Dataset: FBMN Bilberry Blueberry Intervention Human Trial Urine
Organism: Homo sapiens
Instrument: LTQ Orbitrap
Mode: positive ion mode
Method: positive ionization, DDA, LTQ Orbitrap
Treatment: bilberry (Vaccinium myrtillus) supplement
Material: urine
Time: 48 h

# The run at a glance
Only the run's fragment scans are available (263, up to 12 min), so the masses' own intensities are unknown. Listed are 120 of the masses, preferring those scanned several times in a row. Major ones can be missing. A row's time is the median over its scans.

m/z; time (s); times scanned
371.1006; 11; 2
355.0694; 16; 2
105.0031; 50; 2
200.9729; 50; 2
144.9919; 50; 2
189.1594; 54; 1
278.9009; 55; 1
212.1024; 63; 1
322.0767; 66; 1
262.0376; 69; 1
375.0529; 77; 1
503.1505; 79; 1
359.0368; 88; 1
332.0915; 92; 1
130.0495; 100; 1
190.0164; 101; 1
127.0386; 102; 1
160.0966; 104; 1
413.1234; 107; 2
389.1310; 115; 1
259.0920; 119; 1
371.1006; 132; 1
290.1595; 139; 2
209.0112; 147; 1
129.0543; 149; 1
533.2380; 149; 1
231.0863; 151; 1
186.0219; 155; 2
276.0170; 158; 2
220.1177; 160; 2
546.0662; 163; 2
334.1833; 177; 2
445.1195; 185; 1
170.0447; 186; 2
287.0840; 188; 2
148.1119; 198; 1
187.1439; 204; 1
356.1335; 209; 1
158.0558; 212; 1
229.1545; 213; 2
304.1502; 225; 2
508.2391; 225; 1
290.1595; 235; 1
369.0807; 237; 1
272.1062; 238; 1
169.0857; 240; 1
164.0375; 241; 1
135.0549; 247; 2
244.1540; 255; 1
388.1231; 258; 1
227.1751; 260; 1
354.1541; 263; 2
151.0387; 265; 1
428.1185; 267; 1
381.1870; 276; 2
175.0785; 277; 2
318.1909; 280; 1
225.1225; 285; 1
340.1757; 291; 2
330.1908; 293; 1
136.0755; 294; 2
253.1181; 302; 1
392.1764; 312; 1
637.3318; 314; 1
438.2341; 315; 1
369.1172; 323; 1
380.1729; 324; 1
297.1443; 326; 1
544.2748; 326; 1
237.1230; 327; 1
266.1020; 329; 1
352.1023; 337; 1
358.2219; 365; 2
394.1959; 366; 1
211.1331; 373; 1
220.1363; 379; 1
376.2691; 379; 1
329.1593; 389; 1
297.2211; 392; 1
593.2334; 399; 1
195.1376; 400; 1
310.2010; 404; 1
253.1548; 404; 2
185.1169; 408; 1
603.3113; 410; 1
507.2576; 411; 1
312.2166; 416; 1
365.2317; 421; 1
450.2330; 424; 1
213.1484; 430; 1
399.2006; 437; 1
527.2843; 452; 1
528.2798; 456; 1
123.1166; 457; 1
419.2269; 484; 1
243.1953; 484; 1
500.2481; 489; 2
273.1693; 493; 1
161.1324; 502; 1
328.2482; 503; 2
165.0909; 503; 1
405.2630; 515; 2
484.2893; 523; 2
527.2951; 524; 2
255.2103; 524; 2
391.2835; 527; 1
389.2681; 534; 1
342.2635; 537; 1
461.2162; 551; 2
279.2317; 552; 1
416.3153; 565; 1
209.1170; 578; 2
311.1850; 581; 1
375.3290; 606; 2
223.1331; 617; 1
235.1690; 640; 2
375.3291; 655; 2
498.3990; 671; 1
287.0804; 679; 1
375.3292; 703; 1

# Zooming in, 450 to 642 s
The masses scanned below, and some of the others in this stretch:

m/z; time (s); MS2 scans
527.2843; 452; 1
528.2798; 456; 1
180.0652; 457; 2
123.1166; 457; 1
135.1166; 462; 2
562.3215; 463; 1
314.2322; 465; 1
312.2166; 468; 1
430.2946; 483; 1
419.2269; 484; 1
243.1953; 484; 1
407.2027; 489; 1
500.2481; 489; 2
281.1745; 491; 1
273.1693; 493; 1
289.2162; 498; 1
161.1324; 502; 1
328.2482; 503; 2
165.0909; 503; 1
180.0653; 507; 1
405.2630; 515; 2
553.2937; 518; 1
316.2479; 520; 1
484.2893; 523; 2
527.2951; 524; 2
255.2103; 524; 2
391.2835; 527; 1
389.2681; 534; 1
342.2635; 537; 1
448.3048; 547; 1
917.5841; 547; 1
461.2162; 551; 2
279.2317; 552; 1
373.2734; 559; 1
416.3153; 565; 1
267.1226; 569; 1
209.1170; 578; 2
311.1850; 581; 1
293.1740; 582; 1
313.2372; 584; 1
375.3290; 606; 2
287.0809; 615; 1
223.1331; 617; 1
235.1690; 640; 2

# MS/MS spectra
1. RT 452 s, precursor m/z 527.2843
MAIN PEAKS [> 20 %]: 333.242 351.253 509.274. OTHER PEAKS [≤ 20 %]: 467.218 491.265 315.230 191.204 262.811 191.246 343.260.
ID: The ion is C27H43O10+.
Peak formulas, by exact mass: 315.230 C21H31O2+; 333.242 C21H33O3+; 351.253 C21H35O4+; 509.274 C27H41O9+

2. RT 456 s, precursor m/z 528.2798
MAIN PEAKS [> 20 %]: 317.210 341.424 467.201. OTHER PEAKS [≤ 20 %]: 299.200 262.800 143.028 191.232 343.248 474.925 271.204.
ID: Best ion formula, uncertain: C26H42NO10+.

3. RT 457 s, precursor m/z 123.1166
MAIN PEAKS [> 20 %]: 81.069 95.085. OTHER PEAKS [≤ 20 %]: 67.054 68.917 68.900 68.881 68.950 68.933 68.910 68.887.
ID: The ion is C9H15+.
Peak formulas, by exact mass: 67.054 C5H7+; 81.069 C6H9+; 95.085 C7H11+

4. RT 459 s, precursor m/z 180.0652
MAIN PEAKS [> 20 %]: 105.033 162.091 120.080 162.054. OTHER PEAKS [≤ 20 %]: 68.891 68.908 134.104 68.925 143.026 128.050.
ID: [M+H]+ of C9H9NO3; best candidate, uncertain: Hippuric acid, O=C(O)CNC(=O)c1ccccc1.
Peak formulas, by exact mass: 105.033 C7H5O+; 162.054 C9H8NO2+
Chance of each structure for C9H9NO3 [M+H]+: Hippuric acid, O=C(O)CNC(=O)c1ccccc1 (0.56); other (0.44)

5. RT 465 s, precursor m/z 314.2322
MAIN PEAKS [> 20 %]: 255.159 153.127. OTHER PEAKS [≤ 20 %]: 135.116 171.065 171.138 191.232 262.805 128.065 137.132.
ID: The ion is C17H32NO4+. Class: Fatty Acyls.
Peak formulas, by exact mass: 135.116 C10H15+; 153.127 C10H17O+; 171.065 C8H11O4+; 255.159 C14H23O4+

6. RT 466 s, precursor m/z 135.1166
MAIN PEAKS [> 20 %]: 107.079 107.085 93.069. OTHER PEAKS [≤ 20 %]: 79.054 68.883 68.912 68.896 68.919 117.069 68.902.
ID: The ion is C10H15+. Possibly formed in the source.
Peak formulas, by exact mass: 79.054 C6H7+; 93.069 C7H9+; 107.085 C8H11+

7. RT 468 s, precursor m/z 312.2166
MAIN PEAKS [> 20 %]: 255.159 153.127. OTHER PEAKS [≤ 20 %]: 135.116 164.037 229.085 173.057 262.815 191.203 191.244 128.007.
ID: The ion is C17H30NO4+.
Peak formulas, by exact mass: 135.116 C10H15+; 153.127 C10H17O+; 255.159 C14H23O4+

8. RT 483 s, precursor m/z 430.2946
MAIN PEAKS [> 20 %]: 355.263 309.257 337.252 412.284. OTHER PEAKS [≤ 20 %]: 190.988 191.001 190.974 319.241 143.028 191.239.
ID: The ion is C26H40NO4+. Class: Steroids and steroid derivatives.
Peak formulas, by exact mass: 309.257 C23H33+; 319.241 C24H31+; 337.252 C24H33O+; 355.263 C24H35O2+; 412.284 C26H38NO3+
Chance of each structure for C26H41NO5 [M+H-H2O]+: CC(CCC(=O)NCC(=O)O)C1CCC2C3CCC4CC(O)CCC4(C)C3CC(=O)C12C (in silico) (0.11); other (0.89)

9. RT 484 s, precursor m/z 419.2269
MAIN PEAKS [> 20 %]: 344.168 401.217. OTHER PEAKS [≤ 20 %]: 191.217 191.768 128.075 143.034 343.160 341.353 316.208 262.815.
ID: No formula scored well. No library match.

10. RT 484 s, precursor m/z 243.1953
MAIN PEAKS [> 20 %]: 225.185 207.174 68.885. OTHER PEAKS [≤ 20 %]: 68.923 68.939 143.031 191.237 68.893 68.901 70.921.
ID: The ion is C14H27O3+. Some main peaks are unassigned, so the spectrum may be mixed.

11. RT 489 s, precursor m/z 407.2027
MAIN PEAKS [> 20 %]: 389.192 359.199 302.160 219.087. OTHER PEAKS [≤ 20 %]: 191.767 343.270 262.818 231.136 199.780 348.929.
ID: Mass differences fit H2O to 389.192, CH4S to 359.199. No formula scored well. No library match.

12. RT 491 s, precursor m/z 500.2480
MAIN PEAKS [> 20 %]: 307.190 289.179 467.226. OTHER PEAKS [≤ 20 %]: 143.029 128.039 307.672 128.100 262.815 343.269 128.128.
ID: The ion is C24H38NO10+.
Peak formulas, by exact mass: 289.179 C18H25O3+; 307.190 C18H27O4+

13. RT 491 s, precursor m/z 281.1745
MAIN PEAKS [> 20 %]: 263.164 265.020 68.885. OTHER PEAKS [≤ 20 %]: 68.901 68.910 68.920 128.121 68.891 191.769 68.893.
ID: The ion is C16H25O4+.

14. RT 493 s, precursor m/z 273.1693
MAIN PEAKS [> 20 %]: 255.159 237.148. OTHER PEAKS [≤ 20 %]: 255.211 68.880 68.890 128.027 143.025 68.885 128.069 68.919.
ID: C14H25O5+; most likely C14H24O5 as [M+H]+. No structure assigned.
Peak formulas, by exact mass: 237.148 C14H21O3+; 255.159 C14H23O4+

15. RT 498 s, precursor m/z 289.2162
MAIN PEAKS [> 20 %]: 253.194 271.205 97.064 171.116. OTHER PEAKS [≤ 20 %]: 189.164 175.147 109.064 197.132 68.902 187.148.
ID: C19H29O2+; most likely C19H28O2 as [M+H]+. No structure assigned. Class: Steroids and steroid derivatives.
Peak formulas, by exact mass: 97.064 C6H9O+; 109.064 C7H9O+; 171.116 C13H15+; 175.147 C13H19+; 187.148 C14H19+; 189.164 C14H21+; 253.194 C19H25+; 271.205 C19H27O+
Chance of each structure for C19H28O2 [M+H]+: Testosterone, CC12CCC(=O)C=C1CCC1C2CCC2(C)C(O)CCC12 (0.24); Benorterone, CC12CCC(=O)C=C1CC1C2CCC2(C)C1CCC2(C)O (0.11); Normethandrone, CC1(O)CCC2C3CCC4=CC(=O)CCC4C3CCC21C (0.09); Trestolone, CC1CC2=CC(=O)CCC2C2CCC3(C)C(O)CCC3C12 (0.06); other (0.50)

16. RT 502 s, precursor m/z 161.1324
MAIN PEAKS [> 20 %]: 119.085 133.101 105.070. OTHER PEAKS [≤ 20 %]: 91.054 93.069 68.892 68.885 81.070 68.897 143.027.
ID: The ion is C12H17+.
Peak formulas, by exact mass: 81.070 C6H9+; 91.054 C7H7+; 93.069 C7H9+; 105.070 C8H9+; 119.085 C9H11+; 133.101 C10H13+
Chance of each structure for C12H18O [M+H-H2O]+: 1-ethenyl-2-methyl-5-prop-1-en-2-ylcyclohex-2-en-1-ol, C=CC1(O)CC(C(=C)C)CC=C1C (0.26); CC1(C)C2CC=C(C3(O)CC3)C1C2 (0.18); 3-(6,6-dimethyl-2-bicyclo[3.1.1]hept-2-enyl)prop-2-en-1-ol, CC1(C)C2CC=C(C=CCO)C1C2 (0.07); 2-ethenyl-6-ethylidenebicyclo[2.2.2]octan-2-ol, C=CC1(O)CC2CCC1C(=CC)C2 (0.07); other (0.42)

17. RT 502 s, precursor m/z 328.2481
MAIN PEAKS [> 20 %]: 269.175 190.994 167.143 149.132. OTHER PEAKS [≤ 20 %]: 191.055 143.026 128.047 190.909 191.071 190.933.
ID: The ion is C18H34NO4+.

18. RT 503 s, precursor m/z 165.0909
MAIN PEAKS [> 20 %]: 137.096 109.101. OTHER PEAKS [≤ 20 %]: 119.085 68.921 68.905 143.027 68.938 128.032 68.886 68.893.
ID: C10H13O2+; most likely C10H12O2 as [M+H]+. No structure assigned. A better scan would help confirm this.
Peak formulas, by exact mass: 109.101 C8H13+; 119.085 C9H11+; 137.096 C9H13O+

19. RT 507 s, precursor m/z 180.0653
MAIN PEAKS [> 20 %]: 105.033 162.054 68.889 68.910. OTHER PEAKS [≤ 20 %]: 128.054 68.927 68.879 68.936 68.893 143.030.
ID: [M+H]+ of C9H9NO3; probably Hippuric acid, O=C(O)CNC(=O)c1ccccc1 or a near isomer. Some main peaks are unassigned, so the spectrum may be mixed.

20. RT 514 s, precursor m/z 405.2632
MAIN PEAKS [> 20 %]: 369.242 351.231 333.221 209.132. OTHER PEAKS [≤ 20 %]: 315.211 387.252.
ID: C24H37O5+; most likely C24H36O5 as [M+H]+. No structure assigned. Class: Steroids and steroid derivatives.
Peak formulas, by exact mass: 209.132 C16H17+; 315.211 C24H27+; 333.221 C24H29O+; 351.231 C24H31O2+; 369.242 C24H33O3+; 387.252 C24H35O4+
Chance of each structure for C24H36O5 [M+H]+: 12alpha-hydroxy-3,7-diketocholanic acid, CC(CCC(=O)O)C1CCC2C3C(=O)CC4CC(=O)CCC4(C)C3CC(O)C12C (0.12); 3alpha,12alpha-Dihydroxy-6-oxo-5beta-chol-7-en-24-oic Acid, CC(CCC(=O)O)C1CCC2C3=CC(=O)C4CC(O)CCC4(C)C3CC(O)C21C (0.06); other (0.82)

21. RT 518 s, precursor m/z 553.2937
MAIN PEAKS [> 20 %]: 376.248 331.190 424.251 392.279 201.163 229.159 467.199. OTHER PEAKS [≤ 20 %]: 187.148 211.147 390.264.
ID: Best ion formula, uncertain: C28H45N2O7S+.
Peak formulas, by exact mass: 187.148 C14H19+; 201.163 C15H21+; 211.147 C16H19+; 229.159 C16H21O+; 331.190 C20H27O4+; 376.248 C22H34NO4+; 390.264 C23H36NO4+; 392.279 C23H38NO4+; 424.251 C23H38NO4S+

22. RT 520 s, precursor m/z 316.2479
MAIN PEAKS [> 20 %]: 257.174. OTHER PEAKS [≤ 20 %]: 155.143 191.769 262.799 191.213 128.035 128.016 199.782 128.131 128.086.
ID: The ion is C17H34NO4+.
Peak formulas, by exact mass: 155.143 C10H19O+; 257.174 C14H25O4+

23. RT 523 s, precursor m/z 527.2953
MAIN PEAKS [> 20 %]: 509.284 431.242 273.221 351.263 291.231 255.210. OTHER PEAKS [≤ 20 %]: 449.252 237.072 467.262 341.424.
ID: Level 4: C26H43N2O9+.
Peak formulas, by exact mass: 237.072 C7H13N2O7+; 255.210 C19H27+; 273.221 C19H29O+; 291.231 C19H31O2+; 351.263 C20H35N2O3+; 431.242 C25H35O6+; 449.252 C25H37O7+; 467.262 C25H39O8+; 509.284 C26H41N2O8+

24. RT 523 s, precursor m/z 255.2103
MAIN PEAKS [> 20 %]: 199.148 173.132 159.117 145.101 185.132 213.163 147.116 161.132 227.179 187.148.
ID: The ion is C19H27+. Possibly formed in the source.
Peak formulas, by exact mass: 145.101 C11H13+; 147.116 C11H15+; 159.117 C12H15+; 161.132 C12H17+; 173.132 C13H17+; 185.132 C14H17+; 187.148 C14H19+; 199.148 C15H19+; 213.163 C16H21+; 227.179 C17H23+

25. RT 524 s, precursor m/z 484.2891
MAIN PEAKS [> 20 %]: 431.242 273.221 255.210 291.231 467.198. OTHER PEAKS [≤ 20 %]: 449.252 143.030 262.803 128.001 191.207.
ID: C25H42NO8+; most likely C25H38O8 as [M+NH4]+. No structure assigned. A better scan would help confirm this.
Peak formulas, by exact mass: 255.210 C19H27+; 273.221 C19H29O+; 291.231 C19H31O2+; 431.242 C25H35O6+; 449.252 C25H37O7+
Chance of each structure for C25H38O8 [M+NH4]+: Androsterone glucuronide, CC12CCC3C(CCC4CC(OC5OC(C(=O)O)C(O)C(O)C5O)CCC43C)C1CCC2=O (0.29); 5alpha-dihydrotestosterone 17-O-(beta-glucuronate), CC12CCC(=O)CC1CCC1C2CCC2(C)C(OC3OC(C(=O)O)C(O)C(O)C3O)CCC12 (0.07); CC12CCC3C(CCC4CC(OC(=O)C5OC(O)C(O)C(O)C5O)CCC43C)C1CCC2=O (0.06); CC12CCCC1C1C(=O)CC3CC(OC4OC(C(=O)O)C(O)C(O)C4O)CCC3(C)C1CC2 (0.06); other (0.52)

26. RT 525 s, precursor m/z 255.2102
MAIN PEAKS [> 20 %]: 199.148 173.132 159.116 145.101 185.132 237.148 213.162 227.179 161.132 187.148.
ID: The ion is C19H27+. Possibly formed in the source.
Peak formulas, by exact mass: 145.101 C11H13+; 159.116 C12H15+; 161.132 C12H17+; 173.132 C13H17+; 185.132 C14H17+; 187.148 C14H19+; 199.148 C15H19+; 213.162 C16H21+; 227.179 C17H23+

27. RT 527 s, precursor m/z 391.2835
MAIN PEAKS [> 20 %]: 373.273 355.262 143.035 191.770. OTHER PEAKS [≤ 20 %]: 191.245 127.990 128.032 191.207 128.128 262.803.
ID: The ion is C24H39O4+. Some main peaks are unassigned, so the spectrum may be mixed.

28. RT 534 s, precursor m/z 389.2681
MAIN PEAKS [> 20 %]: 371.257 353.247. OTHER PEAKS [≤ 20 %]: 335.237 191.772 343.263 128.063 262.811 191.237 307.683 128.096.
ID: C24H37O4+; most likely C24H36O4 as [M+H]+. No structure assigned. Class: Steroids and steroid derivatives.
Peak formulas, by exact mass: 335.237 C24H31O+; 343.263 C23H35O2+; 353.247 C24H33O2+; 371.257 C24H35O3+
Chance of each structure for C24H36O4 [M+H]+: 3,12-Diketocholanic acid, CC(CCC(=O)O)C1CCC2C3CCC4CC(=O)CCC4(C)C3CC(=O)C12C (0.23); 3beta-Hydroxy-11-oxo-5beta-chol-8-en-24-oic Acid, CC(CCC(=O)O)C1CCC2C3=C(C(=O)CC21C)C1(C)CCC(O)CC1CC3 (0.15); 3alpha-Hydroxy-15-oxo-5beta-chol-8-en-24-oic Acid, CC(CCC(=O)O)C1CC(=O)C2C3=C(CCC21C)C1(C)CCC(O)CC1CC3 (0.12); 7alpha-hydroxy-3-oxochol-4-en-24-oate, CC(CCC(=O)O)C1CCC2C3C(O)CC4=CC(=O)CCC4(C)C3CCC12C (0.08); 3beta-Hydroxy-7-oxochol-5-en-24-oic Acid, CC(CCC(=O)O)C1CCC2C3C(=O)C=C4CC(O)CCC4(C)C3CCC12C (0.06); other (0.36)

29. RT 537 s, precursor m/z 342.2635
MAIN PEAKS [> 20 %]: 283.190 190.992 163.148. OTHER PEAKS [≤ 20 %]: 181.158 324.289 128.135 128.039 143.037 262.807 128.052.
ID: The ion is C19H36NO4+. Class: Fatty Acyls.
Peak formulas, by exact mass: 163.148 C12H19+; 181.158 C12H21O+; 283.190 C16H27O4+

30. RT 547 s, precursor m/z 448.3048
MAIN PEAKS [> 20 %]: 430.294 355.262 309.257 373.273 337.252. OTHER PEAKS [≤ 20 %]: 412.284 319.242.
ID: The ion is C26H42NO5+. Class: Steroids and steroid derivatives.
Peak formulas, by exact mass: 309.257 C23H33+; 319.242 C24H31+; 337.252 C24H33O+; 355.262 C24H35O2+; 373.273 C24H37O3+; 412.284 C26H38NO3+; 430.294 C26H40NO4+

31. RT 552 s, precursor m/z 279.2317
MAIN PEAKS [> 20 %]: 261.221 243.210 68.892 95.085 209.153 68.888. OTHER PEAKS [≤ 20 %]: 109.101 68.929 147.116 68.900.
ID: The ion is C18H31O2+.
Peak formulas, by exact mass: 95.085 C7H11+; 109.101 C8H13+; 147.116 C11H15+; 209.153 C13H21O2+; 243.210 C18H27+; 261.221 C18H29O+

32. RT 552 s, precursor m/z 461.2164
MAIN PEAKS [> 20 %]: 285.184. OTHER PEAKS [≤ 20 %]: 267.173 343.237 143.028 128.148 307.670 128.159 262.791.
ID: Best ion formula, uncertain: C25H33O8+.
Peak formulas, by exact mass: 267.173 C19H23O+; 285.184 C19H25O2+

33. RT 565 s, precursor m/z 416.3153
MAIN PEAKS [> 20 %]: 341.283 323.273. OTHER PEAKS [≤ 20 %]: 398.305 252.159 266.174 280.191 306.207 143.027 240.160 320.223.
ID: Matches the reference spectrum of Glycolithocholic acid. Formula C26H43NO4, ion [M+H-H2O]+, structure CC(CCC(=O)NCC(=O)O)C1CCC2C3CCC4CC(O)CCC4(C)C3CCC12C.
Peak formulas, by exact mass: 252.159 C14H22NO3+; 266.174 C15H24NO3+; 280.191 C16H26NO3+; 323.273 C24H35+; 341.283 C24H37O+; 398.305 C26H40NO2+

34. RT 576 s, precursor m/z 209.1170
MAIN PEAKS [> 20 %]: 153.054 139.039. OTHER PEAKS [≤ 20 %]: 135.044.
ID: The ion is C12H17O3+.
Peak formulas, by exact mass: 135.044 C8H7O2+; 139.039 C7H7O3+; 153.054 C8H9O3+

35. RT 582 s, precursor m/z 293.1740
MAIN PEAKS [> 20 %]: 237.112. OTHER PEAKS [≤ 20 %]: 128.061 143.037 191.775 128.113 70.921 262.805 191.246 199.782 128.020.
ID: Best ion formula, uncertain: C17H25O4+.
Peak formulas, by exact mass: 237.112 C13H17O4+

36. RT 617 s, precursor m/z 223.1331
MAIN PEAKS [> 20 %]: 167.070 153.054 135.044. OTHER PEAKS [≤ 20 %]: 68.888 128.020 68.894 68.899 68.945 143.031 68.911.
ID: The ion is C13H19O3+.
Peak formulas, by exact mass: 135.044 C8H7O2+; 153.054 C8H9O3+; 167.070 C9H11O3+

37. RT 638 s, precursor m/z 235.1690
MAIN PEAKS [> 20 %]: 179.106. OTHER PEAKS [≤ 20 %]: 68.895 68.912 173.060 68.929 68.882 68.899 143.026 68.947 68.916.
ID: The ion is C15H23O2+.
Peak formulas, by exact mass: 179.106 C11H15O2+

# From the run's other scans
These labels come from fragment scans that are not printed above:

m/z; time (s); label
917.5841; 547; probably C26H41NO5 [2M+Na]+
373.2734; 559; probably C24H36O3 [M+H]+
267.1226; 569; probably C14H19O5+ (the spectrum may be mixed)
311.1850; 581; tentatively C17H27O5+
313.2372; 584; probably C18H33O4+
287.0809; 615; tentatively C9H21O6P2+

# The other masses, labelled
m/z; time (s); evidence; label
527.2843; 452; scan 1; C27H43O10+
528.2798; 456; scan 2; tentatively C26H42NO10+
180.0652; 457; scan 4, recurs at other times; tentatively Hippuric acid, C9H9NO3 [M+H]+ (perhaps background, or a peak's tail)
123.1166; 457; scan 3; C9H15+
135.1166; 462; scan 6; C10H15+
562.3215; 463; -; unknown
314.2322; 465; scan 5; C17H32NO4+
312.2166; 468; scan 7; C17H30NO4+
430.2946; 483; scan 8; C26H40NO4+
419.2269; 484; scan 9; unknown
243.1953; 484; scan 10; probably C14H27O3+ (the spectrum may be mixed)
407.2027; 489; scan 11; unknown
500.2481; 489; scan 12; C24H38NO10+
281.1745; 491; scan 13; probably C16H25O4+
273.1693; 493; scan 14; probably C14H24O5 [M+H]+
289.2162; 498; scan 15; probably C19H28O2 [M+H]+
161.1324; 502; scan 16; C12H17+
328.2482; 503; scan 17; probably C18H34NO4+
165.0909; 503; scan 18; probably C10H12O2 [M+H]+
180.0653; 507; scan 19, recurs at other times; likely Hippuric acid or an isomer, C9H9NO3 [M+H]+ (the spectrum may be mixed) (perhaps background, or a peak's tail)
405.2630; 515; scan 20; probably C24H36O5 [M+H]+
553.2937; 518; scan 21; tentatively C28H45N2O7S+
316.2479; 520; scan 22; C17H34NO4+
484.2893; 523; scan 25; probably C25H38O8 [M+NH4]+
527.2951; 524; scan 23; C26H43N2O9+
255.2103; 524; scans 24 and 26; C19H27+
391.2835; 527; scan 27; probably C24H39O4+ (the spectrum may be mixed)
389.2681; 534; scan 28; probably C24H36O4 [M+H]+
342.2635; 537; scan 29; C19H36NO4+
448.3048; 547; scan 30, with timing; probably [M+H]+ of the molecule that gives 917.5841 (C26H41NO5)
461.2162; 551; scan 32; tentatively C25H33O8+
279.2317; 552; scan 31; C18H31O2+
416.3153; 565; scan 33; putatively Glycolithocholic acid, C26H43NO4 [M+H-H2O]+
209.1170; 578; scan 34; C12H17O3+
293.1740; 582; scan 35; tentatively C17H25O4+
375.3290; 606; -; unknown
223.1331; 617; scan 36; C13H19O3+
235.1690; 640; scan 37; C15H23O2+

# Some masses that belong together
- At 547 s, 2 masses probably come from one molecule, C26H41NO5: 917.5841 [2M+Na]+ and 448.3048 [M+H]+.